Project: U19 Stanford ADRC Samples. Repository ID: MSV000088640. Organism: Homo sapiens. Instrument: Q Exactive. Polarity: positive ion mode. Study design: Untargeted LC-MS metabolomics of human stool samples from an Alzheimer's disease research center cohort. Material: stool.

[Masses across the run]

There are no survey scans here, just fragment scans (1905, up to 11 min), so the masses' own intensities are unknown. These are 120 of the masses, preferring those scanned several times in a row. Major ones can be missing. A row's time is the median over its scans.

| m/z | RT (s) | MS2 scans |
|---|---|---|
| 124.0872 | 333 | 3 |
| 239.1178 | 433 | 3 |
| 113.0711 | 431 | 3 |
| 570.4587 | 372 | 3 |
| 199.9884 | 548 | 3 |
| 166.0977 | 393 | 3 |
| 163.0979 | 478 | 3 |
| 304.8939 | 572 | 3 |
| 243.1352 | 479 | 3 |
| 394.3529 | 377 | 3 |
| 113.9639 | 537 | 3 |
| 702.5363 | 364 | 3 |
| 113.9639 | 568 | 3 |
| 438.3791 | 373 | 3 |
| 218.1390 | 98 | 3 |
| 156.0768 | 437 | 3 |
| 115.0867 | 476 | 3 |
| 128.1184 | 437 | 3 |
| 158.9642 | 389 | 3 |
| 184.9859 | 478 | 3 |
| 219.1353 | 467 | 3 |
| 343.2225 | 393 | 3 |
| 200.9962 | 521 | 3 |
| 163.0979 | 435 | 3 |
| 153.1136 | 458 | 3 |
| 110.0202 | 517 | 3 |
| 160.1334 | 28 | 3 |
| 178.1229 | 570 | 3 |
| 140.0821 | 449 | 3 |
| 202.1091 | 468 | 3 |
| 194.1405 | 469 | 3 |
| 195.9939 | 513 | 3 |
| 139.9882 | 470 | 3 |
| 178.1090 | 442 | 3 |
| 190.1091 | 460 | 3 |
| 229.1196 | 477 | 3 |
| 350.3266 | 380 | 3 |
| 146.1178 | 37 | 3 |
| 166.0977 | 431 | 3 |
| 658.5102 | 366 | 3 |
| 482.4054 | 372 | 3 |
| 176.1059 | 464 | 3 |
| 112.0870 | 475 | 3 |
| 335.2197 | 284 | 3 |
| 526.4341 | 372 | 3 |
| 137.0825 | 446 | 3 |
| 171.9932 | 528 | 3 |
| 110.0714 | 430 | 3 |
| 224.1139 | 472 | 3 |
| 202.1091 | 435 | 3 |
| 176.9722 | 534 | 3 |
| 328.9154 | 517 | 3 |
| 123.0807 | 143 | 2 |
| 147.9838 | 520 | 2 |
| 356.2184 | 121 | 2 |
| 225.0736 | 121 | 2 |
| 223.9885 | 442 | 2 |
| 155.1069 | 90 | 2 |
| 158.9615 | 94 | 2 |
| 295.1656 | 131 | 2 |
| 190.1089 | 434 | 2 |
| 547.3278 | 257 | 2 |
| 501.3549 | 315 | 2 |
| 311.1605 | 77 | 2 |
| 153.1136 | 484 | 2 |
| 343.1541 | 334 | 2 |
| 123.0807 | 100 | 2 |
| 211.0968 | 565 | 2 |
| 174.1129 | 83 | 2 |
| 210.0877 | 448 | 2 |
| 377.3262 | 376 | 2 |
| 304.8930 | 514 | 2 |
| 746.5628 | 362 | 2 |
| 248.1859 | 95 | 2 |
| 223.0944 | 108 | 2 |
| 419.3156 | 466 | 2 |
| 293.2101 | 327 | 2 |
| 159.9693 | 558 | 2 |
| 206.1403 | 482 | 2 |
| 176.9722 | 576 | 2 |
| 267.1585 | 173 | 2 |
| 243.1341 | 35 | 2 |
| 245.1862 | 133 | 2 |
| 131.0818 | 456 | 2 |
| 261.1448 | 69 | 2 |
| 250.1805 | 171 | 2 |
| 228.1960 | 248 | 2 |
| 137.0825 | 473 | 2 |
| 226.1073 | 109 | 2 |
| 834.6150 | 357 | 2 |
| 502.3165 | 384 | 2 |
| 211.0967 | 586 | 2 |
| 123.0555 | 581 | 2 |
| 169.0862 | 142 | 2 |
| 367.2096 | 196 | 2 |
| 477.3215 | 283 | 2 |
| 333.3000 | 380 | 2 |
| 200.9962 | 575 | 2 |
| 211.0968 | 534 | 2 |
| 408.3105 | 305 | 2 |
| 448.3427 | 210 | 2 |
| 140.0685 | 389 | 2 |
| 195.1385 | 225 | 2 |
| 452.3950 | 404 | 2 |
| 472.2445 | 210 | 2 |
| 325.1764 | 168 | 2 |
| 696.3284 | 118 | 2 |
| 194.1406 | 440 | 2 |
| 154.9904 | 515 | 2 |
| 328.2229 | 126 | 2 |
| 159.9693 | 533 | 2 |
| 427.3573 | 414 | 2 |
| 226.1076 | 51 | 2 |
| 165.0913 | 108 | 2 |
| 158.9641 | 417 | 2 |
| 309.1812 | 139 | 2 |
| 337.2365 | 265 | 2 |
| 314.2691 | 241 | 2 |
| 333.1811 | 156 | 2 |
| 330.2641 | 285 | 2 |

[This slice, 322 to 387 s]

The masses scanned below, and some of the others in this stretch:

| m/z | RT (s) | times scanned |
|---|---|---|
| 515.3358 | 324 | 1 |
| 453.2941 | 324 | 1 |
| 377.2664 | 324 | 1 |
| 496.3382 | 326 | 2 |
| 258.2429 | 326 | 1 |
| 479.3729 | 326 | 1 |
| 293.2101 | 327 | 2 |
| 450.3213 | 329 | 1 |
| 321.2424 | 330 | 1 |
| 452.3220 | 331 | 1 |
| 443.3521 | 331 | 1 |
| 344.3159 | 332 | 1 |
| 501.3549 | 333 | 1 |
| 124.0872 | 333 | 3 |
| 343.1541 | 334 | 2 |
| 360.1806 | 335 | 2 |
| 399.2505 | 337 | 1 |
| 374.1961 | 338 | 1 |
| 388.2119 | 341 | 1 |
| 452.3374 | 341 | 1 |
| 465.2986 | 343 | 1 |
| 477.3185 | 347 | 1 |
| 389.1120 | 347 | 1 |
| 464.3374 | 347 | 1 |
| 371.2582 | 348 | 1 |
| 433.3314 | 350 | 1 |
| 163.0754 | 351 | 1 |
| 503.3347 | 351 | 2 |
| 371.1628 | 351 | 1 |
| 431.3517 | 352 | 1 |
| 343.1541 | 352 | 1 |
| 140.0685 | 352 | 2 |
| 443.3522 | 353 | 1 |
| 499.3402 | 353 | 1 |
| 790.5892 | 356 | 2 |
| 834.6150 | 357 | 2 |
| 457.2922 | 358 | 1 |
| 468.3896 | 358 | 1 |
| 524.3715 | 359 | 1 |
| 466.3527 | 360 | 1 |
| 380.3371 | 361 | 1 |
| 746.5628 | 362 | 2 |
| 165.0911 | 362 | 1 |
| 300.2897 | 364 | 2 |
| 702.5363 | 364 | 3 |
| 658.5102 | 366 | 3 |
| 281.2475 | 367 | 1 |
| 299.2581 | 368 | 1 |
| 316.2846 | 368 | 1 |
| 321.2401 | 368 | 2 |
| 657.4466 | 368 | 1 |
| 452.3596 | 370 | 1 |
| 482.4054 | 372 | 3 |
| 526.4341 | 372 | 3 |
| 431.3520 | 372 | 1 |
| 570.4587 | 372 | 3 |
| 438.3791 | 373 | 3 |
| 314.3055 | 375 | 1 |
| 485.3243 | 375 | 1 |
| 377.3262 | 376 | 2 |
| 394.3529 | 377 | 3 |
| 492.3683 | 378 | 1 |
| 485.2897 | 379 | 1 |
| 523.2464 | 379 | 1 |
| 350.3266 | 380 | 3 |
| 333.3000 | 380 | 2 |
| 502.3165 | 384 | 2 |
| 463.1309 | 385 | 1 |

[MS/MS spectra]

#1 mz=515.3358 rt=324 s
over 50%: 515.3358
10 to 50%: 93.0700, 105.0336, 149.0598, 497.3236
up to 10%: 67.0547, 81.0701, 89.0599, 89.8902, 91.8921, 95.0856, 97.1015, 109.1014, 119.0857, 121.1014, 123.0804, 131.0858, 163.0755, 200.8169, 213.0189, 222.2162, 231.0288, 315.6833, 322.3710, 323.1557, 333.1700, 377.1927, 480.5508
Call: Ion C29H48NaO6+, likely [M+Na]+ of C29H48O6; structure open. This scan alone may not settle the call.
Fragment ions: 67.0547 C5H7+; 81.0701 C6H9+; 93.0700 C7H9+; 95.0856 C7H11+; 97.1015 C7H13+; 105.0336 C7H5O+; 109.1014 C8H13+; 119.0857 C9H11+; 121.1014 C9H13+; 123.0804 C8H11O+; 131.0858 C10H11+; 149.0598 C9H9O2+; 163.0755 C10H11O2+; 333.1700 C19H25O5+; 377.1927 C19H30NaO6+; 497.3236 C29H46NaO5+ (H2O lost); 515.3358 precursor

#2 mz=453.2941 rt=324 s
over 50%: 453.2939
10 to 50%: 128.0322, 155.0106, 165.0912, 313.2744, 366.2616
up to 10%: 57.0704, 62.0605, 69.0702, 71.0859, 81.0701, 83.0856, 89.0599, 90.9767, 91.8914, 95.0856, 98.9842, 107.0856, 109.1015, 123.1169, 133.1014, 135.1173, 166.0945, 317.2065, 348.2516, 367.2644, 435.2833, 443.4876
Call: Ion C22H42N2NaO6+, likely [M+Na]+ of C22H42N2O6; structure open. This scan alone may not settle the call.
Fragment ions: 57.0704 C4H9+; 62.0605 C2H8NO+; 69.0702 C5H9+; 71.0859 C5H11+; 81.0701 C6H9+; 83.0856 C6H11+; 95.0856 C7H11+; 107.0856 C8H11+; 109.1015 C8H13+; 123.1169 C9H15+; 128.0322 C3H7NNaO3+; 133.1014 C10H13+; 135.1173 C10H15+; 165.0912 C10H13O2+; 313.2744 C19H37O3+; 348.2516 C19H35NNaO3+; 366.2616 C19H37NNaO4+ (C3H5NO2 lost); 435.2833 C22H40N2NaO5+ (H2O lost); 453.2939 precursor
Ranked candidates for C22H42N2O6 [M+Na]+: N-3-hydroxy-13-methyl-hexadecanoyl glycyl-serine, CC(C)CCCCCCCCCCCC(O)CC(=O)NCC(=O)NC(CO)C(=O)O (0.04); CCCCCCCCCCCCCCCC(=O)NC(CO)C(=O)NC(CO)C(=O)O (in silico) (0.03); CCCC(C)CCCCCCCCCC(O)CC(=O)NCC(=O)NC(CO)C(=O)O (0.03); none of these (0.90)

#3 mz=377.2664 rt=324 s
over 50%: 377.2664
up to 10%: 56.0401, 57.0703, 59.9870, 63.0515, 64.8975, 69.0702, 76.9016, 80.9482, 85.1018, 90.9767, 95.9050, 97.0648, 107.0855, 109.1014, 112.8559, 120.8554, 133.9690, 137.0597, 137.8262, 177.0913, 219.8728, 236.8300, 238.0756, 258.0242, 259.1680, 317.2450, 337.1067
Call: Ion formula probably C21H38NaO4+.

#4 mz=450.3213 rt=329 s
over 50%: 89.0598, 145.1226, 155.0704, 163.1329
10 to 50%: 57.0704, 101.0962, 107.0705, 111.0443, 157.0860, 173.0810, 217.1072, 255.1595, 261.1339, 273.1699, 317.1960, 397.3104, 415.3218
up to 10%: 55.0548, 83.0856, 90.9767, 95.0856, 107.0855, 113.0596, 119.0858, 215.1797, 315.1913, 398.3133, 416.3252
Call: Ion formula probably C26H44NO5+.
Fragment ions: 55.0548 C4H7+; 57.0704 C4H9+; 83.0856 C6H11+; 95.0856 C7H11+; 101.0962 C6H13O+; 107.0705 C4H11O3+; 107.0855 C8H11+; 111.0443 C6H7O2+; 113.0596 C6H9O2+; 119.0858 C9H11+; 145.1226 C8H17O2+; 155.0704 C8H11O3+; 157.0860 C8H13O3+; 163.1329 C8H19O3+; 173.0810 C8H13O4+; 215.1797 C16H23+; 217.1072 C10H17O5+; 255.1595 C14H23O4+; 273.1699 C14H25O5+

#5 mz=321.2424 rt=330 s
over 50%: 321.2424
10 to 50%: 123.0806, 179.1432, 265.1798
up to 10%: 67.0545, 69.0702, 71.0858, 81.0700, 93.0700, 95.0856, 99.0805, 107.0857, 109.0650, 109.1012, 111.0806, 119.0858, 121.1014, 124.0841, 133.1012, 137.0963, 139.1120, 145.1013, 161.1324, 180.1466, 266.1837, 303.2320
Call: Tentatively the lipid FA 20:4;O (C20H32O3, [M+H]+).
Fragment ions: 67.0545 C5H7+; 69.0702 C5H9+; 71.0858 C5H11+; 81.0700 C6H9+; 93.0700 C7H9+; 95.0856 C7H11+; 99.0805 C6H11O+; 107.0857 C8H11+; 109.0650 C7H9O+; 109.1012 C8H13+; 111.0806 C7H11O+; 119.0858 C9H11+; 121.1014 C9H13+; 123.0806 C8H11O+; 133.1012 C10H13+; 137.0963 C9H13O+; 139.1120 C9H15O+; 145.1013 C11H13+; 161.1324 C12H17+; 179.1432 C12H19O+; 265.1798 C16H25O3+ (C4H8 lost); 303.2320 C20H31O2+ (H2O lost); 321.2424 precursor

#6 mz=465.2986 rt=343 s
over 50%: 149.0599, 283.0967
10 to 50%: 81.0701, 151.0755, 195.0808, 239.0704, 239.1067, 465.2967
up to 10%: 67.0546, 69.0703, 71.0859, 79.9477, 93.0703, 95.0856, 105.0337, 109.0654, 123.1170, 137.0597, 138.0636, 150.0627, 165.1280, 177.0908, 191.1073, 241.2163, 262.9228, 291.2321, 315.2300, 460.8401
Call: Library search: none. Tentative formulas, best first: C30H41O4+, score 0.24. Small ions: 165.1280 C11H17O+, 123.1170 C9H15+, 109.0654 C7H9O+, 95.0856 C7H11+, 93.0703 C7H9+, 81.0701 C6H9+, 71.0859 C5H11+, 69.0703 C5H9+, 67.0546 C5H7+.

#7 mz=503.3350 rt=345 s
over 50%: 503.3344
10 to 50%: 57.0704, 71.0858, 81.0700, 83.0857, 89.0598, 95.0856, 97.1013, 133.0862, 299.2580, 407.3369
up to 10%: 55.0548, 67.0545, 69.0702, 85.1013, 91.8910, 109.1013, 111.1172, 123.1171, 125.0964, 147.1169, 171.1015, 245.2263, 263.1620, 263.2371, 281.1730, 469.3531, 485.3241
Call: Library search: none. Tentative formulas, best first: C28H48NaO6+, score 0.51. The first would be C28H48O6 as [M+Na]+. If C28H48NaO6+: fragments: 485.3241 C28H46NaO5+, 299.2580 C18H35O3+, 281.1730 C14H26NaO4+, 263.2371 C18H31O+, 263.1620 C14H24NaO3+, 245.2263 C18H29+, 171.1015 C9H15O3+, 147.1169 C11H15+, 125.0964 C8H13O+, 123.1171 C9H15+, 111.1172 C8H15+, 109.1013 C8H13+, 97.1013 C7H13+, 95.0856 C7H11+, 85.1013 C6H13+, 83.0857 C6H11+, 81.0700 C6H9+, 71.0858 C5H11+, 69.0702 C5H9+, 67.0545 C5H7+, 57.0704 C4H9+, 55.0548 C4H7+. Mass differences fit H2O to 485.3241.

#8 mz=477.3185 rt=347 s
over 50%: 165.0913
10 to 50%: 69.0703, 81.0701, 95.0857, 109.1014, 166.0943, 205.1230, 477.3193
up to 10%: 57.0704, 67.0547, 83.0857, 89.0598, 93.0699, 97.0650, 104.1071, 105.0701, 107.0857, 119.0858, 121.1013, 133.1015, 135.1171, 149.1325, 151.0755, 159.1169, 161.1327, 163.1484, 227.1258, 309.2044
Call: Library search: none. No formula scored well. Small ions: 163.1484 C12H19+, 161.1327 C12H17+, 159.1169 C12H15+, 149.1325 C11H17+, 135.1171 C10H15+, 133.1015 C10H13+, 121.1013 C9H13+, 119.0858 C9H11+, 109.1014 C8H13+, 107.0857 C8H11+, 105.0701 C8H9+, 104.1071 C5H14NO+, 97.0650 C6H9O+, 95.0857 C7H11+, 93.0699 C7H9+, 89.0598 C4H9O2+, 83.0857 C6H11+, 81.0701 C6H9+, 69.0703 C5H9+, 67.0547 C5H7+, 57.0704 C4H9+.

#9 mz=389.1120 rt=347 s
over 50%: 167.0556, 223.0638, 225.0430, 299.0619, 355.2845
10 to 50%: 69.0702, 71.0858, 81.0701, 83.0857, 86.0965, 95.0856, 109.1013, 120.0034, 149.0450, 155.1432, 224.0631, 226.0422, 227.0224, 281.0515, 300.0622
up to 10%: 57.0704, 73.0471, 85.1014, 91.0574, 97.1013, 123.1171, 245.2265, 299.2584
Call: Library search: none. No formula scored well. Small ions: 155.1432 C10H19O+, 123.1171 C9H15+, 109.1013 C8H13+, 97.1013 C7H13+, 95.0856 C7H11+, 86.0965 C5H12N+, 85.1014 C6H13+, 83.0857 C6H11+, 81.0701 C6H9+, 71.0858 C5H11+, 69.0702 C5H9+, 57.0704 C4H9+.

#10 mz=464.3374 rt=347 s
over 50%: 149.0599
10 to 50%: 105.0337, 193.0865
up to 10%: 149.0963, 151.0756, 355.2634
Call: Ion C27H46NO5+, likely [M+NH4]+ of C27H42O5; structure open.
Fragment ions: 105.0337 C7H5O+; 149.0599 C9H9O2+; 149.0963 C10H13O+; 151.0756 C9H11O2+; 193.0865 C11H13O3+; 355.2634 C24H35O2+

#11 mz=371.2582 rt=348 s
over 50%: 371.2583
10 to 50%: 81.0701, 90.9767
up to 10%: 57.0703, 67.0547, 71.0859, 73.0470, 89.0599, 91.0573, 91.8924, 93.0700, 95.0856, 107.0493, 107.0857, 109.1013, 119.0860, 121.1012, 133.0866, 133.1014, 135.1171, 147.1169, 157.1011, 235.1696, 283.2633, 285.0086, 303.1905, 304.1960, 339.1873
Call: Ion formula probably C24H35O3+.
Fragment ions: 57.0703 C4H9+; 67.0547 C5H7+; 71.0859 C5H11+; 81.0701 C6H9+; 93.0700 C7H9+; 95.0856 C7H11+; 107.0493 C7H7O+; 107.0857 C8H11+; 109.1013 C8H13+; 119.0860 C9H11+; 121.1012 C9H13+; 133.1014 C10H13+; 135.1171 C10H15+; 147.1169 C11H15+; 157.1011 C12H13+; 235.1696 C15H23O2+; 371.2583 precursor
Ranked candidates: 3-oxochola-4,6-dien-24-oate, CC(CCC(=O)O)C1CCC2C3C=CC4=CC(=O)CCC4(C)C3CCC12C as [M+H]+ (0.13); CC(CCC(=O)O)C1CCC2C3C(=O)C=C4C=CCCC4(C)C3CCC12C as [M+H]+ (in silico) (0.06); CC12CCC(O)CC1=CC(=O)C1C2CCC2(C)C1CC(O)C2C1=CCCC1 as [M+H]+ (0.04); 3beta-Hydroxy-7-oxochol-5-en-24-oic Acid, CC(CCC(=O)O)C1CCC2C3C(=O)C=C4CC(O)CCC4(C)C3CCC12C as [M+H-H2O]+ (0.04); none of these (0.73)

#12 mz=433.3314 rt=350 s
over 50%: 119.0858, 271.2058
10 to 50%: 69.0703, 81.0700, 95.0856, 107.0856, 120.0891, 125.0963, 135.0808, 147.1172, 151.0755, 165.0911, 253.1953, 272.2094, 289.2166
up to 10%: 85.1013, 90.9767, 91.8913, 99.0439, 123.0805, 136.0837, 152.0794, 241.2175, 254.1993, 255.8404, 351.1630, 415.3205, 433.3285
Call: Ion C27H45O4+, likely [M+H]+ of C27H44O4; structure open.
Fragment ions: 69.0703 C5H9+; 81.0700 C6H9+; 85.1013 C6H13+; 95.0856 C7H11+; 99.0439 C5H7O2+; 107.0856 C8H11+; 119.0858 C9H11+; 123.0805 C8H11O+; 125.0963 C8H13O+; 135.0808 C9H11O+; 147.1172 C11H15+; 151.0755 C9H11O2+; 165.0911 C10H13O2+; 241.2175 C15H29O2+; 271.2058 C19H27O+; 289.2166 C19H29O2+; 415.3205 C27H43O3+ (H2O lost); 433.3285 precursor
Ranked candidates for C27H44O4 [M+H]+: Gitogenin, CC1CCC2(OC1)OC1CC3C4CCC5CC(O)C(O)CC5(C)C4CCC3(C)C1C2C (0.18); CC1CCC2(OC1)OC1CC3C4CCC5C(O)C(O)CCC5(C)C4CCC3(C)C1C2C (0.11); 5beta-spirostan-1beta,3alpha-diol, CC1CCC2(OC1)OC1CC3C4CCC5CC(O)CC(O)C5(C)C4CCC3(C)C1C2C (0.07); Chlorogenin, CC1CCC2(OC1)OC1CC3C4CC(O)C5CC(O)CCC5(C)C4CCC3(C)C1C2C (0.04); none of these (0.60)

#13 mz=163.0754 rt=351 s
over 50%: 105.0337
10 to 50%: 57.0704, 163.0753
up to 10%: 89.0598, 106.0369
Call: The ion is C10H11O2+. This scan alone may not settle the call.
Fragment ions: 105.0337 C7H5O+ (C3H6O lost); 163.0753 precursor
Ranked candidates for C10H10O2 [M+H]+: Benzoylacetone, CC(=O)CC(=O)c1ccccc1 (0.37); Allyl benzoate, C=CCOC(=O)c1ccccc1 (0.09); none of these (0.54)

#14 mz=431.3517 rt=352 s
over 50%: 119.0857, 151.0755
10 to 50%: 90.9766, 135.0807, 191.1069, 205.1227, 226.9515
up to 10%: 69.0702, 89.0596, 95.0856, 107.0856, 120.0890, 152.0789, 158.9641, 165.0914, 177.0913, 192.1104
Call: Ion C28H47O3+, likely [M+H]+ of C28H46O3; structure open.
Fragment ions: 69.0702 C5H9+; 95.0856 C7H11+; 107.0856 C8H11+; 119.0857 C9H11+; 135.0807 C9H11O+; 151.0755 C9H11O2+; 165.0914 C10H13O2+; 177.0913 C11H13O2+; 191.1069 C12H15O2+; 205.1227 C13H17O2+

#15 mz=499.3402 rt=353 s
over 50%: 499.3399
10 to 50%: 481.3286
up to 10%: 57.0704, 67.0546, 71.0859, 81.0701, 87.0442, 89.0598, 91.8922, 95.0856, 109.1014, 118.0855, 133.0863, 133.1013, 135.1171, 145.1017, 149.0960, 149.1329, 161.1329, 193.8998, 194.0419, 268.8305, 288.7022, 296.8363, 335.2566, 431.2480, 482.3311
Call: Ion formula probably C29H48NaO5+.
Fragment ions: 57.0704 C4H9+; 67.0546 C5H7+; 71.0859 C5H11+; 81.0701 C6H9+; 87.0442 C4H7O2+; 95.0856 C7H11+; 109.1014 C8H13+; 133.1013 C10H13+; 135.1171 C10H15+; 145.1017 C11H13+; 149.0960 C10H13O+; 149.1329 C11H17+; 161.1329 C12H17+; 335.2566 C19H36NaO3+; 481.3286 C29H46NaO4+ (H2O lost); 499.3399 precursor

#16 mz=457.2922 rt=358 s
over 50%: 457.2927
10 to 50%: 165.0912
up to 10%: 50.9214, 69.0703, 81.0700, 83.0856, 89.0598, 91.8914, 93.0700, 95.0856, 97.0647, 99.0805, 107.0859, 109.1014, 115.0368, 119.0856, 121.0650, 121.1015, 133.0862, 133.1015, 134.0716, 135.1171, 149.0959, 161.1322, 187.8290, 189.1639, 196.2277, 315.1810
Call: Ion C26H42NaO5+, likely [M+Na]+ of C26H42O5; structure open.
Fragment ions: 69.0703 C5H9+; 81.0700 C6H9+; 83.0856 C6H11+; 93.0700 C7H9+; 95.0856 C7H11+; 97.0647 C6H9O+; 99.0805 C6H11O+; 107.0859 C8H11+; 109.1014 C8H13+; 115.0368 C3H8NaO3+; 119.0856 C9H11+; 121.0650 C8H9O+; 121.1015 C9H13+; 133.1015 C10H13+; 135.1171 C10H15+; 149.0959 C10H13O+; 161.1322 C12H17+; 165.0912 C10H13O2+; 189.1639 C14H21+; 457.2927 precursor

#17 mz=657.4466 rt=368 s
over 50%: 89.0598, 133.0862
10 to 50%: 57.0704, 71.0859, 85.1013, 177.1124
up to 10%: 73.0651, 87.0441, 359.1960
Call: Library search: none. No formula scored well. Small ions: 133.0862 C6H13O3+, 89.0598 C4H9O2+, 87.0441 C4H7O2+, 85.1013 C6H13+, 73.0651 C4H9O+, 71.0859 C5H11+, 57.0704 C4H9+.

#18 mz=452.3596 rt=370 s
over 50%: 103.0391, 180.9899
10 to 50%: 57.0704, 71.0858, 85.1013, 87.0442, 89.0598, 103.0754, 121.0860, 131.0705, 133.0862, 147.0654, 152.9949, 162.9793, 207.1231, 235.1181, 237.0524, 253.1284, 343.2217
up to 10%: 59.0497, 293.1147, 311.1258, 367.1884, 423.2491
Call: Ion C23H50NO7+, likely [M+NH4]+ of C23H46O7; structure open.
Fragment ions: 57.0704 C4H9+; 59.0497 C3H7O+; 71.0858 C5H11+; 85.1013 C6H13+; 87.0442 C4H7O2+; 89.0598 C4H9O2+; 103.0391 C4H7O3+; 103.0754 C5H11O2+; 121.0860 C5H13O3+; 131.0705 C6H11O3+; 133.0862 C6H13O3+; 147.0654 C6H11O4+; 207.1231 C9H19O5+; 235.1181 C10H19O6+; 253.1284 C10H21O7+
Ranked candidates for C23H46O7 [M+NH4]+: CCCCCCCCCCCCCOC(=O)COCCOCCOCCOCCO (0.29); CCCCCCCCCCCCCOCCOCCOCCOCCOCC(=O)O (0.05); none of these (0.66)

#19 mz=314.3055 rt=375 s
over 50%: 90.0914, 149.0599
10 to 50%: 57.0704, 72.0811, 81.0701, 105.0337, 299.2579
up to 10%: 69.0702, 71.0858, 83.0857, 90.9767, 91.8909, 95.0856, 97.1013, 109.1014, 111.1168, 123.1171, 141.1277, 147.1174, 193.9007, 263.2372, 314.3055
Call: Ion C19H40NO2+, likely [M+H]+ of C19H39NO2; structure open.
Fragment ions: 57.0704 C4H9+; 69.0702 C5H9+; 71.0858 C5H11+; 72.0811 C4H10N+; 81.0701 C6H9+; 83.0857 C6H11+; 90.0914 C4H12NO+; 95.0856 C7H11+; 97.1013 C7H13+; 109.1014 C8H13+; 111.1168 C8H15+; 123.1171 C9H15+; 141.1277 C9H17O+; 147.1174 C11H15+; 314.3055 precursor

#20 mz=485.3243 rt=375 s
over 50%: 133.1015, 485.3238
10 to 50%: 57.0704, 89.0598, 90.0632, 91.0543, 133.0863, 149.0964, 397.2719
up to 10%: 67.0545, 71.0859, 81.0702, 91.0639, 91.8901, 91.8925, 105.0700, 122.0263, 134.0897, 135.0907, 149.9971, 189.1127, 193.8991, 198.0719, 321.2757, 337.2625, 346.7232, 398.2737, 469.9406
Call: Ion C28H46NaO5+, likely [M+Na]+ of C28H46O5; structure open. This scan alone may not settle the call.
Fragment ions: 57.0704 C4H9+; 67.0545 C5H7+; 71.0859 C5H11+; 81.0702 C6H9+; 91.0543 C7H7+; 105.0700 C8H9+; 133.1015 C10H13+; 149.0964 C10H13O+; 189.1127 C9H17O4+; 321.2757 C19H38NaO2+; 397.2719 C24H38NaO3+ (C4H8O2 lost); 485.3238 precursor

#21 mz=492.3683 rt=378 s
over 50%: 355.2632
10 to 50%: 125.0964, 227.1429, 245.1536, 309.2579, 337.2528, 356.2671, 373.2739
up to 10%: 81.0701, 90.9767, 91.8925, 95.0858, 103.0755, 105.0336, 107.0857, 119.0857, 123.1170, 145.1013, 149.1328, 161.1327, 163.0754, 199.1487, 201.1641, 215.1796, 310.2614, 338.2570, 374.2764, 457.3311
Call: Ion C29H50NO5+, likely [M+NH4]+ of C29H46O5; structure open. Much of the strong signal is not assigned to this ion.

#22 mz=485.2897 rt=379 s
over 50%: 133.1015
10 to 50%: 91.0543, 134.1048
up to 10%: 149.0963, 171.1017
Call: [M+H]+ of C29H40O6; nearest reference CCCc1ccc(C2OC(C(O)CO)C3OC(c4ccc(CCC)cc4)OC(CCC)C3O2)cc1, or a close isomer.
Fragment ions: 91.0543 C7H7+; 133.1015 C10H13+; 149.0963 C10H13O+

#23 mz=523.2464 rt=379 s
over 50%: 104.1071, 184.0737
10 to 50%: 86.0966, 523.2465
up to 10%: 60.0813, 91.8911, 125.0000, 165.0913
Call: Comes out with scan 22, and together they fit one molecule, C29H40O6, as [M+H]+ there and [M+K]+ here. From this scan alone: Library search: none. No formula scored well. Small ions: 104.1071 C5H14NO+, 86.0966 C5H12N+, 60.0813 C3H10N+.

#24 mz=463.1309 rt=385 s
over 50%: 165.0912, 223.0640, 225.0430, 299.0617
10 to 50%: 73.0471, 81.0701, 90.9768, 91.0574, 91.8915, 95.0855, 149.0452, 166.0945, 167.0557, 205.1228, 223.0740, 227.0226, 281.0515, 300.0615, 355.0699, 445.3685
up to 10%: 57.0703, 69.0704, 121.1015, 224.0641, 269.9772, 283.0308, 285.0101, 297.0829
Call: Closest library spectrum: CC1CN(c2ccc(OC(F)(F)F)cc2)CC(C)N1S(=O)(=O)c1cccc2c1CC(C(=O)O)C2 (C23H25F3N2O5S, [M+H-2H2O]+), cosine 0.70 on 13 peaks; too weak to name it. No formula scored well. Small ions: 121.1015 C9H13+, 95.0855 C7H11+, 81.0701 C6H9+, 69.0704 C5H9+, 57.0703 C4H9+.

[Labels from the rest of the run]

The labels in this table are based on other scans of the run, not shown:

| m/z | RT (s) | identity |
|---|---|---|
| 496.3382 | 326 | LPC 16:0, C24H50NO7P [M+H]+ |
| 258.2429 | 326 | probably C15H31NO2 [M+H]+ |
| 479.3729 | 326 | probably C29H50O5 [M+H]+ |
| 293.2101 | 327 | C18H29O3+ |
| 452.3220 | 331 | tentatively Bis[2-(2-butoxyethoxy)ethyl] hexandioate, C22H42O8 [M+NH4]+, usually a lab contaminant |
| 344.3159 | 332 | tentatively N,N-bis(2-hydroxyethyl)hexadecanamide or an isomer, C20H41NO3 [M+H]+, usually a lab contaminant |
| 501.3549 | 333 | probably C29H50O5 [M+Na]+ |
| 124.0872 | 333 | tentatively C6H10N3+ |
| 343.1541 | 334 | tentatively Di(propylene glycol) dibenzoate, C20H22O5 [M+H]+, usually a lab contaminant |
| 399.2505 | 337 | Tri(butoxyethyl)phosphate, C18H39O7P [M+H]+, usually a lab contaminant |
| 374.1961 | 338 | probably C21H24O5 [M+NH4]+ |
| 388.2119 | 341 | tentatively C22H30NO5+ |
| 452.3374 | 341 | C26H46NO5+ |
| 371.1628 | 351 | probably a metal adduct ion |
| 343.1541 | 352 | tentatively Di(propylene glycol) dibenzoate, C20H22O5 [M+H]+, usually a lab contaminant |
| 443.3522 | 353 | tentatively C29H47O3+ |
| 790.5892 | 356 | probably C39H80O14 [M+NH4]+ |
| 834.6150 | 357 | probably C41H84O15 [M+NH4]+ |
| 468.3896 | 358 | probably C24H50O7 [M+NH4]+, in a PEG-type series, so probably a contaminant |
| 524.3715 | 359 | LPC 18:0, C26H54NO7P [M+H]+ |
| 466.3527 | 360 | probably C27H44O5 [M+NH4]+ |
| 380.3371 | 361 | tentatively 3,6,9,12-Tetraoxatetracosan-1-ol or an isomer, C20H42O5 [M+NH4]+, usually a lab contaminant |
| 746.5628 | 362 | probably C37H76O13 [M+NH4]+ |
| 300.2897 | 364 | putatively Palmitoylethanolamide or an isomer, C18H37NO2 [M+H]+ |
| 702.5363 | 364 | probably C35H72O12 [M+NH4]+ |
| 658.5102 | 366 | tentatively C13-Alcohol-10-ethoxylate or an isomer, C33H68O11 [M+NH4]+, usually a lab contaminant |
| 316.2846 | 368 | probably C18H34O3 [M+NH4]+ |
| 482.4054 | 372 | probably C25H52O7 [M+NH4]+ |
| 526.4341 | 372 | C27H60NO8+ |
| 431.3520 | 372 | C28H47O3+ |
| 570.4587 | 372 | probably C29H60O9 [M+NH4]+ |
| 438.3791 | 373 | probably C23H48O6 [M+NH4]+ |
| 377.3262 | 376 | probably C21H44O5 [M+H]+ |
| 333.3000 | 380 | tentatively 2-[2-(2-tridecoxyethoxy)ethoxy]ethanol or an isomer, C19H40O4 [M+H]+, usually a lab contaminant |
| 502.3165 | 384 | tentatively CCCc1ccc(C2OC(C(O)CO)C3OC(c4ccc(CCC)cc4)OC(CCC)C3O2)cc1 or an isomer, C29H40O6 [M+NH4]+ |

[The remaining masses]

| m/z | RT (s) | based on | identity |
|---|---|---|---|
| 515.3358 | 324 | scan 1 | probably C29H48O6 [M+Na]+ |
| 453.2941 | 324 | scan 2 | probably C22H42N2O6 [M+Na]+ |
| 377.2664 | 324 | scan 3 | tentatively C21H38NaO4+ |
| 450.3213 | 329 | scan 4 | tentatively C26H44NO5+ |
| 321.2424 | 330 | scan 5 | tentatively FA 20:4;O, C20H32O3 [M+H]+ |
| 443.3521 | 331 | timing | probably [M+H-2H2O]+ of the molecule that gives 479.3729 (C29H50O5) |
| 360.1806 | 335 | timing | probably [M+NH4]+ of the molecule that gives 343.1541 (tentatively Di(propylene glycol) dibenzoate), usually a lab contaminant |
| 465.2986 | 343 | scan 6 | unknown |
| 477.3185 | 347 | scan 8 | unknown |
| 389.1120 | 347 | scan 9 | unknown |
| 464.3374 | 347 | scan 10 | probably C27H42O5 [M+NH4]+ |
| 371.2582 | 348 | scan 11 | tentatively C24H35O3+ |
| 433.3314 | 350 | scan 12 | probably C27H44O4 [M+H]+ |
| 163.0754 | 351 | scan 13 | probably C10H11O2+ |
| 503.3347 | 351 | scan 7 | unknown |
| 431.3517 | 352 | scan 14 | probably C28H46O3 [M+H]+ |
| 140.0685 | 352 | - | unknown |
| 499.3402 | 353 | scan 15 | tentatively C29H48NaO5+ |
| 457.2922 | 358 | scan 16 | probably C26H42O5 [M+Na]+ |
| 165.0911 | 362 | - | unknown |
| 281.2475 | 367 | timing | probably [M+H-H2O]+ of the molecule that gives 316.2846 (C18H34O3) |
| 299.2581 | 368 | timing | probably [M+H]+ of the molecule that gives 316.2846 (C18H34O3) |
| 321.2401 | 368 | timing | probably [M+Na]+ of the molecule that gives 316.2846 (C18H34O3) |
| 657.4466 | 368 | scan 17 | unknown |
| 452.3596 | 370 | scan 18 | probably C23H46O7 [M+NH4]+, in a PEG-type series, so probably a contaminant |
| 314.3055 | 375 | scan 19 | probably C19H39NO2 [M+H]+ |
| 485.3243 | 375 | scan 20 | probably C28H46O5 [M+Na]+ |
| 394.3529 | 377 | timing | probably [M+NH4]+ of the molecule that gives 377.3262 (C21H44O5) |
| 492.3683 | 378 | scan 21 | probably C29H46O5 [M+NH4]+ (the spectrum may be mixed) |
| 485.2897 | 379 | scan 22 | tentatively CCCc1ccc(C2OC(C(O)CO)C3OC(c4ccc(CCC)cc4)OC(CCC)C3O2)cc1 or an isomer, C29H40O6 [M+H]+ |
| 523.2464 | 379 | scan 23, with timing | probably [M+K]+ of the molecule that gives 485.2897 (C29H40O6) |
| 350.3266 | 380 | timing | probably [M+NH4]+ of the molecule that gives 333.3000 (tentatively 2-[2-(2-tridecoxyethoxy)ethoxy]ethanol or an isomer), usually a lab contaminant |
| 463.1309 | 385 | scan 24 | unknown |

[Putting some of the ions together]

- At 326 s, 2 masses probably come from one molecule, C29H50O5: 479.3729 [M+H]+ and 443.3521 [M+H-2H2O]+.
- At 334 s, 2 masses probably come from one molecule, tentatively Di(propylene glycol) dibenzoate (C20H22O5), usually a lab contaminant: 343.1541 [M+H]+ and 360.1806 [M+NH4]+.
- At 368 s, 4 masses probably come from one molecule, C18H34O3: 316.2846 [M+NH4]+, 299.2581 [M+H]+, 321.2401 [M+Na]+ and 281.2475 [M+H-H2O]+.
- At 376 s, 2 masses probably come from one molecule, C21H44O5: 377.3262 [M+H]+ and 394.3529 [M+NH4]+.
- At 379 s, 2 masses probably come from one molecule, tentatively CCCc1ccc(C2OC(C(O)CO)C3OC(c4ccc(CCC)cc4)OC(CCC)C3O2)cc1 or an isomer (C29H40O6): 485.2897 [M+H]+ and 523.2464 [M+K]+.
- At 380 s, 2 masses probably come from one molecule, tentatively 2-[2-(2-tridecoxyethoxy)ethoxy]ethanol or an isomer (C19H40O4), usually a lab contaminant: 333.3000 [M+H]+ and 350.3266 [M+NH4]+.